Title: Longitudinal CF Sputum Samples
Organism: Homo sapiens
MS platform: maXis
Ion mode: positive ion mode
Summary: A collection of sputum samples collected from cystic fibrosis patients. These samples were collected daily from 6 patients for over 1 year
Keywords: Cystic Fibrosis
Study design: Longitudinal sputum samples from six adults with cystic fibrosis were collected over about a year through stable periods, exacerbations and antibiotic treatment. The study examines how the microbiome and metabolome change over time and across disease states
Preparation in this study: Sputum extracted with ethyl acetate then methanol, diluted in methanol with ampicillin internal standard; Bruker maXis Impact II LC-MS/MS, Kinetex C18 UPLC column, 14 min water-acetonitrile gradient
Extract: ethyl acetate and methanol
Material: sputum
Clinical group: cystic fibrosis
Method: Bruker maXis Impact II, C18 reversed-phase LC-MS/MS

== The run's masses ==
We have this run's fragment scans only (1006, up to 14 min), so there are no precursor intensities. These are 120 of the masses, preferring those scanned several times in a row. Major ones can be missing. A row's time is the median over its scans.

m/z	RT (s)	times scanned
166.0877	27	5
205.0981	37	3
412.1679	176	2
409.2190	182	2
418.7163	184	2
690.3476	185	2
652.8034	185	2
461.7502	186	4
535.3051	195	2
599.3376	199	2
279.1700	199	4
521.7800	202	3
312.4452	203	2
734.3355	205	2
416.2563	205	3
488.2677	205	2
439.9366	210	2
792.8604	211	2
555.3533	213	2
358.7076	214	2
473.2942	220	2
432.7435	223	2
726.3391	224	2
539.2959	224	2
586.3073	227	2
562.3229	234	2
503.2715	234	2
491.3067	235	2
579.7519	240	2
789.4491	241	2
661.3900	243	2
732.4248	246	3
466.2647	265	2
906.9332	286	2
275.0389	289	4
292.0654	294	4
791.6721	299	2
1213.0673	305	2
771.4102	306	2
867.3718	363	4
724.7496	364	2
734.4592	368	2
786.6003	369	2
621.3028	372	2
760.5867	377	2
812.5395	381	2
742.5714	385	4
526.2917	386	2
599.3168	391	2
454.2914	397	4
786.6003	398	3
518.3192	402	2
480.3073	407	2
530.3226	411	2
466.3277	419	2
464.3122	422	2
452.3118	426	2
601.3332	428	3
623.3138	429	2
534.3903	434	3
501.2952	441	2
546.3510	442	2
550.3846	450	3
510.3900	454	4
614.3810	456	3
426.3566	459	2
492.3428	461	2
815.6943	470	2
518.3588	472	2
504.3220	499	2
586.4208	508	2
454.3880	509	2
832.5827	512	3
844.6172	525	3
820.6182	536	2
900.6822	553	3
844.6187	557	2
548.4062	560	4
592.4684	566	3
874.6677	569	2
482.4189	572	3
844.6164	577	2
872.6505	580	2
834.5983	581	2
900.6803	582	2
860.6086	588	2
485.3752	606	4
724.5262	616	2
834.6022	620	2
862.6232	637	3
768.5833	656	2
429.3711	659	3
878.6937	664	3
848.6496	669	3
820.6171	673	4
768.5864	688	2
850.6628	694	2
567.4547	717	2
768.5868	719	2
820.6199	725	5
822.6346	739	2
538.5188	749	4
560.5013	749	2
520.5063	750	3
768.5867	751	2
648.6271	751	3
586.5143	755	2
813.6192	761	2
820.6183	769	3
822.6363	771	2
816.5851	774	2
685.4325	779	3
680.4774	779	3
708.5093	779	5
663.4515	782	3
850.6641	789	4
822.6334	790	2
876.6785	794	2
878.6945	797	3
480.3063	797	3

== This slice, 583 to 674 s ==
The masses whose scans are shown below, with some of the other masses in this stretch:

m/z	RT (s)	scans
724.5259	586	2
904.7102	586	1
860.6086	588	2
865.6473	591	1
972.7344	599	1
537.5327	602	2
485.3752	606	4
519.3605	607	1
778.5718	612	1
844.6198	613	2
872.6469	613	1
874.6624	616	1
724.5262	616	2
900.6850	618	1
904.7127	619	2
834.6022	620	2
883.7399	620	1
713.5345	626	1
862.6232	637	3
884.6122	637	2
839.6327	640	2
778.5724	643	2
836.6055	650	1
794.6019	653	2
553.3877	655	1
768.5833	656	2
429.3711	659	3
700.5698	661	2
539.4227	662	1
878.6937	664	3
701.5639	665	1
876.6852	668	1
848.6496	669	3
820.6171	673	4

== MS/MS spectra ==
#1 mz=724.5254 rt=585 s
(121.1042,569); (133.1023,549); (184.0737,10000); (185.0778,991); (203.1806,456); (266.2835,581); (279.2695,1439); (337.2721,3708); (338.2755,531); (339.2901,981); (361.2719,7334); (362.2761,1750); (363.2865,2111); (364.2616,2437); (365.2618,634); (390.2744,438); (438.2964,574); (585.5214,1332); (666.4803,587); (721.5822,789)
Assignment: Composition C41H75NO7P+; not identified further. (p = 0.99). Likely class: Glycerophospholipids.
Peak formulas, by exact mass: m/z 133.1023 C10H13+; m/z 203.1806 C15H23+; m/z 266.2835 C18H36N+; m/z 279.2695 C19H35O+; m/z 337.2721 C21H37O3+; m/z 339.2901 C21H39O3+; m/z 361.2719 C23H37O3+; m/z 390.2744 C20H41NO4P+; m/z 438.2964 C21H45NO6P+; m/z 585.5214 C39H69O3+

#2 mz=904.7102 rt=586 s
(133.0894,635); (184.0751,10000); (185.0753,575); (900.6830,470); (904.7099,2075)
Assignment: C54H99NO7P+; most likely C54H98NO7P as [M+H]+. No structure assigned. (p = 0.87) Likely class: Glycerophospholipids.

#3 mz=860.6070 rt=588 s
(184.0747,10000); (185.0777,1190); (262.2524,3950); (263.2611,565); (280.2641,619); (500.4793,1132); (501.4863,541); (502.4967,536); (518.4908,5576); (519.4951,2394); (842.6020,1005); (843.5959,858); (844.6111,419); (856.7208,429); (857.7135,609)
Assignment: Precursor loses H2O to 842.6020. No confident formula. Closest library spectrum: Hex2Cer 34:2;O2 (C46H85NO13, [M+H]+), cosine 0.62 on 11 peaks; too weak to name it.

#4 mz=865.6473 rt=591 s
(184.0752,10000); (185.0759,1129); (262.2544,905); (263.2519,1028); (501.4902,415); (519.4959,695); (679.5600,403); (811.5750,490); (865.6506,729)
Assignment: Tentative composition C49H90N2O8P+.
Peak formulas, by exact mass: m/z 262.2544 C18H32N+; m/z 519.4959 C38H63+; m/z 865.6506 C49H90N2O8P+ precursor

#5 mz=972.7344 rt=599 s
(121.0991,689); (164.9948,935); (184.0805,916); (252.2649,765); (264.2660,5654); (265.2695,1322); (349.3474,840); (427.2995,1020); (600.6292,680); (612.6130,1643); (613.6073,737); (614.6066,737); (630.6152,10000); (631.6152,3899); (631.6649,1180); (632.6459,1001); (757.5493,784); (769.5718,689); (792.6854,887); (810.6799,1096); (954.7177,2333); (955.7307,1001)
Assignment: C54H102NO13+; most likely C54H101NO13 as [M+H]+. No structure assigned. (p = 0.94). Likely class: Sphingolipids.
Peak formulas, by exact mass: m/z 349.3474 C24H45O+; m/z 427.2995 C31H39O+; m/z 612.6130 C42H78NO+; m/z 614.6066 C38H80NO4+; m/z 630.6152 C42H80NO2+; m/z 757.5493 C42H77O11+; m/z 769.5718 C40H81O13+; m/z 792.6854 C52H90NO4+; m/z 810.6799 C48H92NO8+; m/z 954.7177 C54H100NO12+; m/z 955.7307 C54H101NO12+•

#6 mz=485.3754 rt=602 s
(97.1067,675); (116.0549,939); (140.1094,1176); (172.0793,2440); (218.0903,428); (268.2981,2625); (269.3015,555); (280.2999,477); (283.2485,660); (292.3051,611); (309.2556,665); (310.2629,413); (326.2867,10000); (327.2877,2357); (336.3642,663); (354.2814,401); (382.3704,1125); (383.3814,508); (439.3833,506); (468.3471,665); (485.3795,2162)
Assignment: C27H53N2O3S+; most likely C27H52N2O3S as [M+H]+. No structure assigned. (p = 0.92). Likely class: Carboxylic acids and derivatives.
Peak formulas, by exact mass: m/z 172.0793 C8H14NOS+; m/z 268.2981 C18H38N+; m/z 280.2999 C19H38N+; m/z 309.2556 C18H33N2O2+; m/z 326.2867 C20H40NS+; m/z 336.3642 C23H46N+; m/z 354.2814 C21H40NOS+; m/z 382.3704 C24H48NO2+; m/z 485.3795 C27H53N2O3S+ precursor

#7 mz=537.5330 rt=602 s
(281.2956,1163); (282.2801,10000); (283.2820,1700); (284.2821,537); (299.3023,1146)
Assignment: [M+H]+ of C34H68N2O2; a weak lead is N-[2-(hexadecanoylamino)ethyl]hexadecanamide, CCCCCCCCCCCCCCCC(=O)NCCNC(=O)CCCCCCCCCCCCCCC or something close to it. (p = 0.67). Likely class: Fatty Acyls.
Peak formulas, by exact mass: m/z 281.2956 C18H37N2+; m/z 282.2801 C18H36NO+

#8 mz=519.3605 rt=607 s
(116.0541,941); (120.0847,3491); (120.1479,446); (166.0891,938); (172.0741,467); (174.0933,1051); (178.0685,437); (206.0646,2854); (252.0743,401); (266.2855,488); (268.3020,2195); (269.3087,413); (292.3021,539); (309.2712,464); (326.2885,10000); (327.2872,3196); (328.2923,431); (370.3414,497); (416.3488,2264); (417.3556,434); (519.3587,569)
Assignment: C30H51N2O3S+; most likely C30H50N2O3S as [M+H]+. No structure assigned. (p = 0.95). Likely class: Carboxylic acids and derivatives.
Peak formulas, by exact mass: m/z 116.0541 C5H10NS+; m/z 120.0847 C5H14NS+; m/z 166.0891 C6H16NO2S+; m/z 178.0685 C10H12NS+; m/z 206.0646 C11H12NOS+; m/z 266.2855 C18H36N+; m/z 268.3020 C18H38N+; m/z 292.3021 C20H38N+; m/z 326.2885 C20H40NS+; m/z 327.2872 C20H39O3+; m/z 416.3488 C28H48S+•; m/z 417.3556 C28H49S+; m/z 519.3587 C30H51N2O3S+ precursor
Possible structures for C30H50N2O3S [M+H]+ (probability): 21% CCCCCCCCC=CCCCCCCCCNC(CS)C(=O)NC(Cc1ccccc1)C(=O)O (in silico); 79% other

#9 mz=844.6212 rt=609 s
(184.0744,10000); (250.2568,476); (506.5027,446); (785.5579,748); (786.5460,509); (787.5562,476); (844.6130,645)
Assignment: Tentative composition C48H88NNaO7P+. (p = 0.52).
Peak formulas, by exact mass: m/z 786.5460 C44H78NNaO7P+; m/z 787.5562 C45H81NaO7P+; m/z 844.6130 C48H88NNaO7P+ precursor

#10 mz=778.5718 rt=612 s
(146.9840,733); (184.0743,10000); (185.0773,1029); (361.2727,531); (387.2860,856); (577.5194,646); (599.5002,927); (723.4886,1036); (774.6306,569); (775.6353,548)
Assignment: C45H81NO7P+; most likely C45H80NO7P as [M+H]+. No structure assigned. (p = 0.76).
Peak formulas, by exact mass: m/z 146.9840 C4H4O4P+; m/z 361.2727 C23H37O3+; m/z 577.5194 C37H69O4+

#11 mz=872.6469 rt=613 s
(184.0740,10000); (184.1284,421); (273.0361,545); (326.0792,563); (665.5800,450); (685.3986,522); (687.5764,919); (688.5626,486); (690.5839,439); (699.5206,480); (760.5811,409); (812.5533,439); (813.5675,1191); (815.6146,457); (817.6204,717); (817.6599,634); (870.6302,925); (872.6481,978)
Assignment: Tentative composition C52H91NO7P+. This scan alone may not settle the call. (p = 0.70).
Peak formulas, by exact mass: m/z 687.5764 C47H75O3+; m/z 760.5811 C49H79NO3P+; m/z 872.6481 C52H91NO7P+ precursor

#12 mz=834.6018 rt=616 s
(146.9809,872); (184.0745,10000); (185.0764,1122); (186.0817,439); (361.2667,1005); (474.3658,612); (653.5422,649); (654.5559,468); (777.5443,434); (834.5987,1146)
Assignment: C48H85NO8P+; most likely C48H84NO8P as [M+H]+. No structure assigned. (p = 0.94). Likely class: Glycerophospholipids.
Peak formulas, by exact mass: m/z 654.5559 C39H77NO4P+; m/z 777.5443 C45H78O8P+; m/z 834.5987 C48H85NO8P+ precursor

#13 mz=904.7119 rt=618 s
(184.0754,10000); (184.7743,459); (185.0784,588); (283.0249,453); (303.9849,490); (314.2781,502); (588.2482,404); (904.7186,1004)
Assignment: Tentative composition C54H99NO7P+. (p = 0.72)

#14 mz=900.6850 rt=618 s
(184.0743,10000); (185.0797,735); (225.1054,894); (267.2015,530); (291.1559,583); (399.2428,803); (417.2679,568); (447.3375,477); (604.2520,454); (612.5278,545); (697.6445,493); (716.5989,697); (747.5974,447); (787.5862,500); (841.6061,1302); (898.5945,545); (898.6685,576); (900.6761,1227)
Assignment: Tentatively the lipid PC O-46:8 (C54H94NO7P, [M+H]+). This scan alone may not settle the call. (p = 0.66).
Peak formulas, by exact mass: m/z 841.6061 C51H86O7P+; m/z 900.6761 C54H95NO7P+ precursor

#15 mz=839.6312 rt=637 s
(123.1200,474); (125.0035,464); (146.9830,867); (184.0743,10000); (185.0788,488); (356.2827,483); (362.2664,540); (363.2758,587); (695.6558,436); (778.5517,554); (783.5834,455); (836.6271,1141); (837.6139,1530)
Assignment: C47H88N2O8P+; most likely C47H84NO8P as [M+NH4]+. No structure assigned. (p = 0.85) Likely class: Glycerophospholipids.

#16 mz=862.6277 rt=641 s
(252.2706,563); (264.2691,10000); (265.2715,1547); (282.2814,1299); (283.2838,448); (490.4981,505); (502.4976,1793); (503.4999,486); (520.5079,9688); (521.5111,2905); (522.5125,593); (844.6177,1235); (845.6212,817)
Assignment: Hex2Cer 18:1;O2/16:0, C46H87NO13, [M+H]+ (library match). Double-bond positions are not determined. Class: dihexosylceramide.
Peak formulas, by exact mass: m/z 252.2706 C17H34N+; m/z 264.2691 C18H34N+; m/z 282.2814 C18H36NO+; m/z 490.4981 C33H64NO+; m/z 502.4976 C34H64NO+; m/z 520.5079 C34H66NO2+; m/z 844.6177 C46H86NO12+

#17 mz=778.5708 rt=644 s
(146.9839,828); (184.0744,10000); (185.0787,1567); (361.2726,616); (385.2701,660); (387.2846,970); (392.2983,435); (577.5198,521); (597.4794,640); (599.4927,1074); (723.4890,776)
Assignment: C45H81NO7P+; most likely C45H80NO7P as [M+H]+. No structure assigned. (p = 0.90). Likely class: Glycerophospholipids. This scan alone may not settle the call.
Peak formulas, by exact mass: m/z 146.9839 C4H4O4P+; m/z 361.2726 C23H37O3+; m/z 385.2701 C18H42O6P+; m/z 577.5198 C37H69O4+

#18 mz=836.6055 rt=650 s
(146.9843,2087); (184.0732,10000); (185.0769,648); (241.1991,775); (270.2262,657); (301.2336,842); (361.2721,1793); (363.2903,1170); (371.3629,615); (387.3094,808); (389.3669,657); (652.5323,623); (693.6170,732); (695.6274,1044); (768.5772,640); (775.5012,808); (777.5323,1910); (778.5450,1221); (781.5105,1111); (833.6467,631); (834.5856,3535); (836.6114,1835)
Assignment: Tentatively the lipid PC 40:6 (C48H84NO8P, [M+H]+). What was isolated is the M+2 isotope of that ion. (p = 0.69)

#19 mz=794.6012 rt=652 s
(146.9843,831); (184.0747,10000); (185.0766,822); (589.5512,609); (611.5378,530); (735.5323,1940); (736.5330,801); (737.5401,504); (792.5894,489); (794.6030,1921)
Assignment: Tentatively the lipid PC O-38:5 (C46H84NO7P, [M+H]+). This scan alone may not settle the call. (p = 0.67).
Peak formulas, by exact mass: m/z 146.9843 C4H4O4P+; m/z 611.5378 C41H71O3+; m/z 735.5323 C43H76O7P+; m/z 794.6030 C46H85NO7P+ precursor

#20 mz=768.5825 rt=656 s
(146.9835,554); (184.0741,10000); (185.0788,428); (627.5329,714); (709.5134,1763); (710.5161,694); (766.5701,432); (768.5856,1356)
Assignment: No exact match. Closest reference: PC 36:1 ([M+Na]+ 810.5983), shifted by -42.0106 (-C2H2O). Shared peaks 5, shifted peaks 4. So [M+Na]+ of C42H84NO7P. The formula is firmer than the structure.
Peak formulas, by exact mass: m/z 146.9835 C4H4O4P+; m/z 709.5134 C39H75NaO7P+; m/z 768.5856 C42H84NNaO7P+ precursor

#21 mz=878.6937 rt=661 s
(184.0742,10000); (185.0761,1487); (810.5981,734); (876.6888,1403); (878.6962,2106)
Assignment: Level 3: PC O-44:5 | C52H96NO7P | [M+H]+.

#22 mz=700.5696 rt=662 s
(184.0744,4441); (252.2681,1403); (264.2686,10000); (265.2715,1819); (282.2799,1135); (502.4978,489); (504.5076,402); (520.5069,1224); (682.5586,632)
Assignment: [M+H]+ of HexCer 18:1;O2/16:0, C40H77NO8 (rule-based lipid annotation).
Peak formulas, by exact mass: m/z 252.2681 C17H34N+; m/z 264.2686 C18H34N+; m/z 282.2799 C18H36NO+; m/z 502.4978 C34H64NO+; m/z 520.5069 C34H66NO2+; m/z 682.5586 C40H76NO7+

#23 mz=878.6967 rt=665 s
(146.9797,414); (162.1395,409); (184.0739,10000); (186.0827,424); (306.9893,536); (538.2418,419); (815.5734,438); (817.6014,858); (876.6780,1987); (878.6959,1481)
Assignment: C52H97NO7P+; most likely C52H96NO7P as [M+H]+. No structure assigned. (p = 0.92) Likely class: Glycerophospholipids.

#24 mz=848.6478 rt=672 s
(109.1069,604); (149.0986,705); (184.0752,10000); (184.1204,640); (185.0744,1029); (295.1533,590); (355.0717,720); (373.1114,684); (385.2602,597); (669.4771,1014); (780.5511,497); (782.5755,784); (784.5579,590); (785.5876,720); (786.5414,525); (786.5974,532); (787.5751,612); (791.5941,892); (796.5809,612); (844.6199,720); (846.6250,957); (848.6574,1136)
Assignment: ether phosphatidylcholine; PC O-42:6; C50H90NO7P; [M+H]+. Sum composition; the individual chains are not resolved.
Peak formulas, by exact mass: m/z 669.4771 C37H68NO7P+•; m/z 785.5876 C48H82O6P+; m/z 791.5941 C47H84O7P+; m/z 848.6574 C50H91NO7P+ precursor

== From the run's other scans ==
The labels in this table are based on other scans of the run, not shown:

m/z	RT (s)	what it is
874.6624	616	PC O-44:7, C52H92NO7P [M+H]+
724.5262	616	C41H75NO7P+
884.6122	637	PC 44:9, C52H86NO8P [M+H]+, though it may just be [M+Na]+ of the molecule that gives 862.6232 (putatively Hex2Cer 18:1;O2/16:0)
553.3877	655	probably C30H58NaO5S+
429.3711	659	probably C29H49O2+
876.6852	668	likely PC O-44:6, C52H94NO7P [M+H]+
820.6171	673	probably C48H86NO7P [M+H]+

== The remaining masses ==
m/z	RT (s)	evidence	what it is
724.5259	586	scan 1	C41H75NO7P+
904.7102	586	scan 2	probably C54H98NO7P [M+H]+
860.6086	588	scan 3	unlabelled
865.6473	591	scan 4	tentatively C49H90N2O8P+
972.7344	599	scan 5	probably C54H101NO13 [M+H]+
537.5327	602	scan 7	tentatively N-[2-(hexadecanoylamino)ethyl]hexadecanamide or an isomer, C34H68N2O2 [M+H]+, usually a lab contaminant
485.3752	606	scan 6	probably C27H52N2O3S [M+H]+
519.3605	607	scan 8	probably C30H50N2O3S [M+H]+
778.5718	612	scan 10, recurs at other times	probably C45H80NO7P [M+H]+ (perhaps background, or a peak's tail)
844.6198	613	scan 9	tentatively C48H88NNaO7P+
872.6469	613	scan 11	tentatively C52H91NO7P+
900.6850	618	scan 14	tentatively PC O-46:8, C54H94NO7P [M+H]+
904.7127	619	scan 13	tentatively C54H99NO7P+
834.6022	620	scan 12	probably C48H84NO8P [M+H]+
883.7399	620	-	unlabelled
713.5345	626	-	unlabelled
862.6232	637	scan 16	putatively Hex2Cer 18:1;O2/16:0, C46H87NO13 [M+H]+
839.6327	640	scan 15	probably C47H84NO8P [M+NH4]+
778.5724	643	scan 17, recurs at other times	probably C45H80NO7P [M+H]+ (perhaps background, or a peak's tail)
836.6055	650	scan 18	perhaps an isotope peak of C48H85NO8P+
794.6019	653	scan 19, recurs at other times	tentatively PC O-38:5, C46H84NO7P [M+H]+ (perhaps background, or a peak's tail)
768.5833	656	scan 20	probably C42H84NO7P [M+Na]+
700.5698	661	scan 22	HexCer 18:1;O2/16:0, C40H77NO8 [M+H]+
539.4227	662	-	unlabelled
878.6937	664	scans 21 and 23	PC O-44:5, C52H96NO7P [M+H]+
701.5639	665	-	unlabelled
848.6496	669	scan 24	PC O-42:6, C50H90NO7P [M+H]+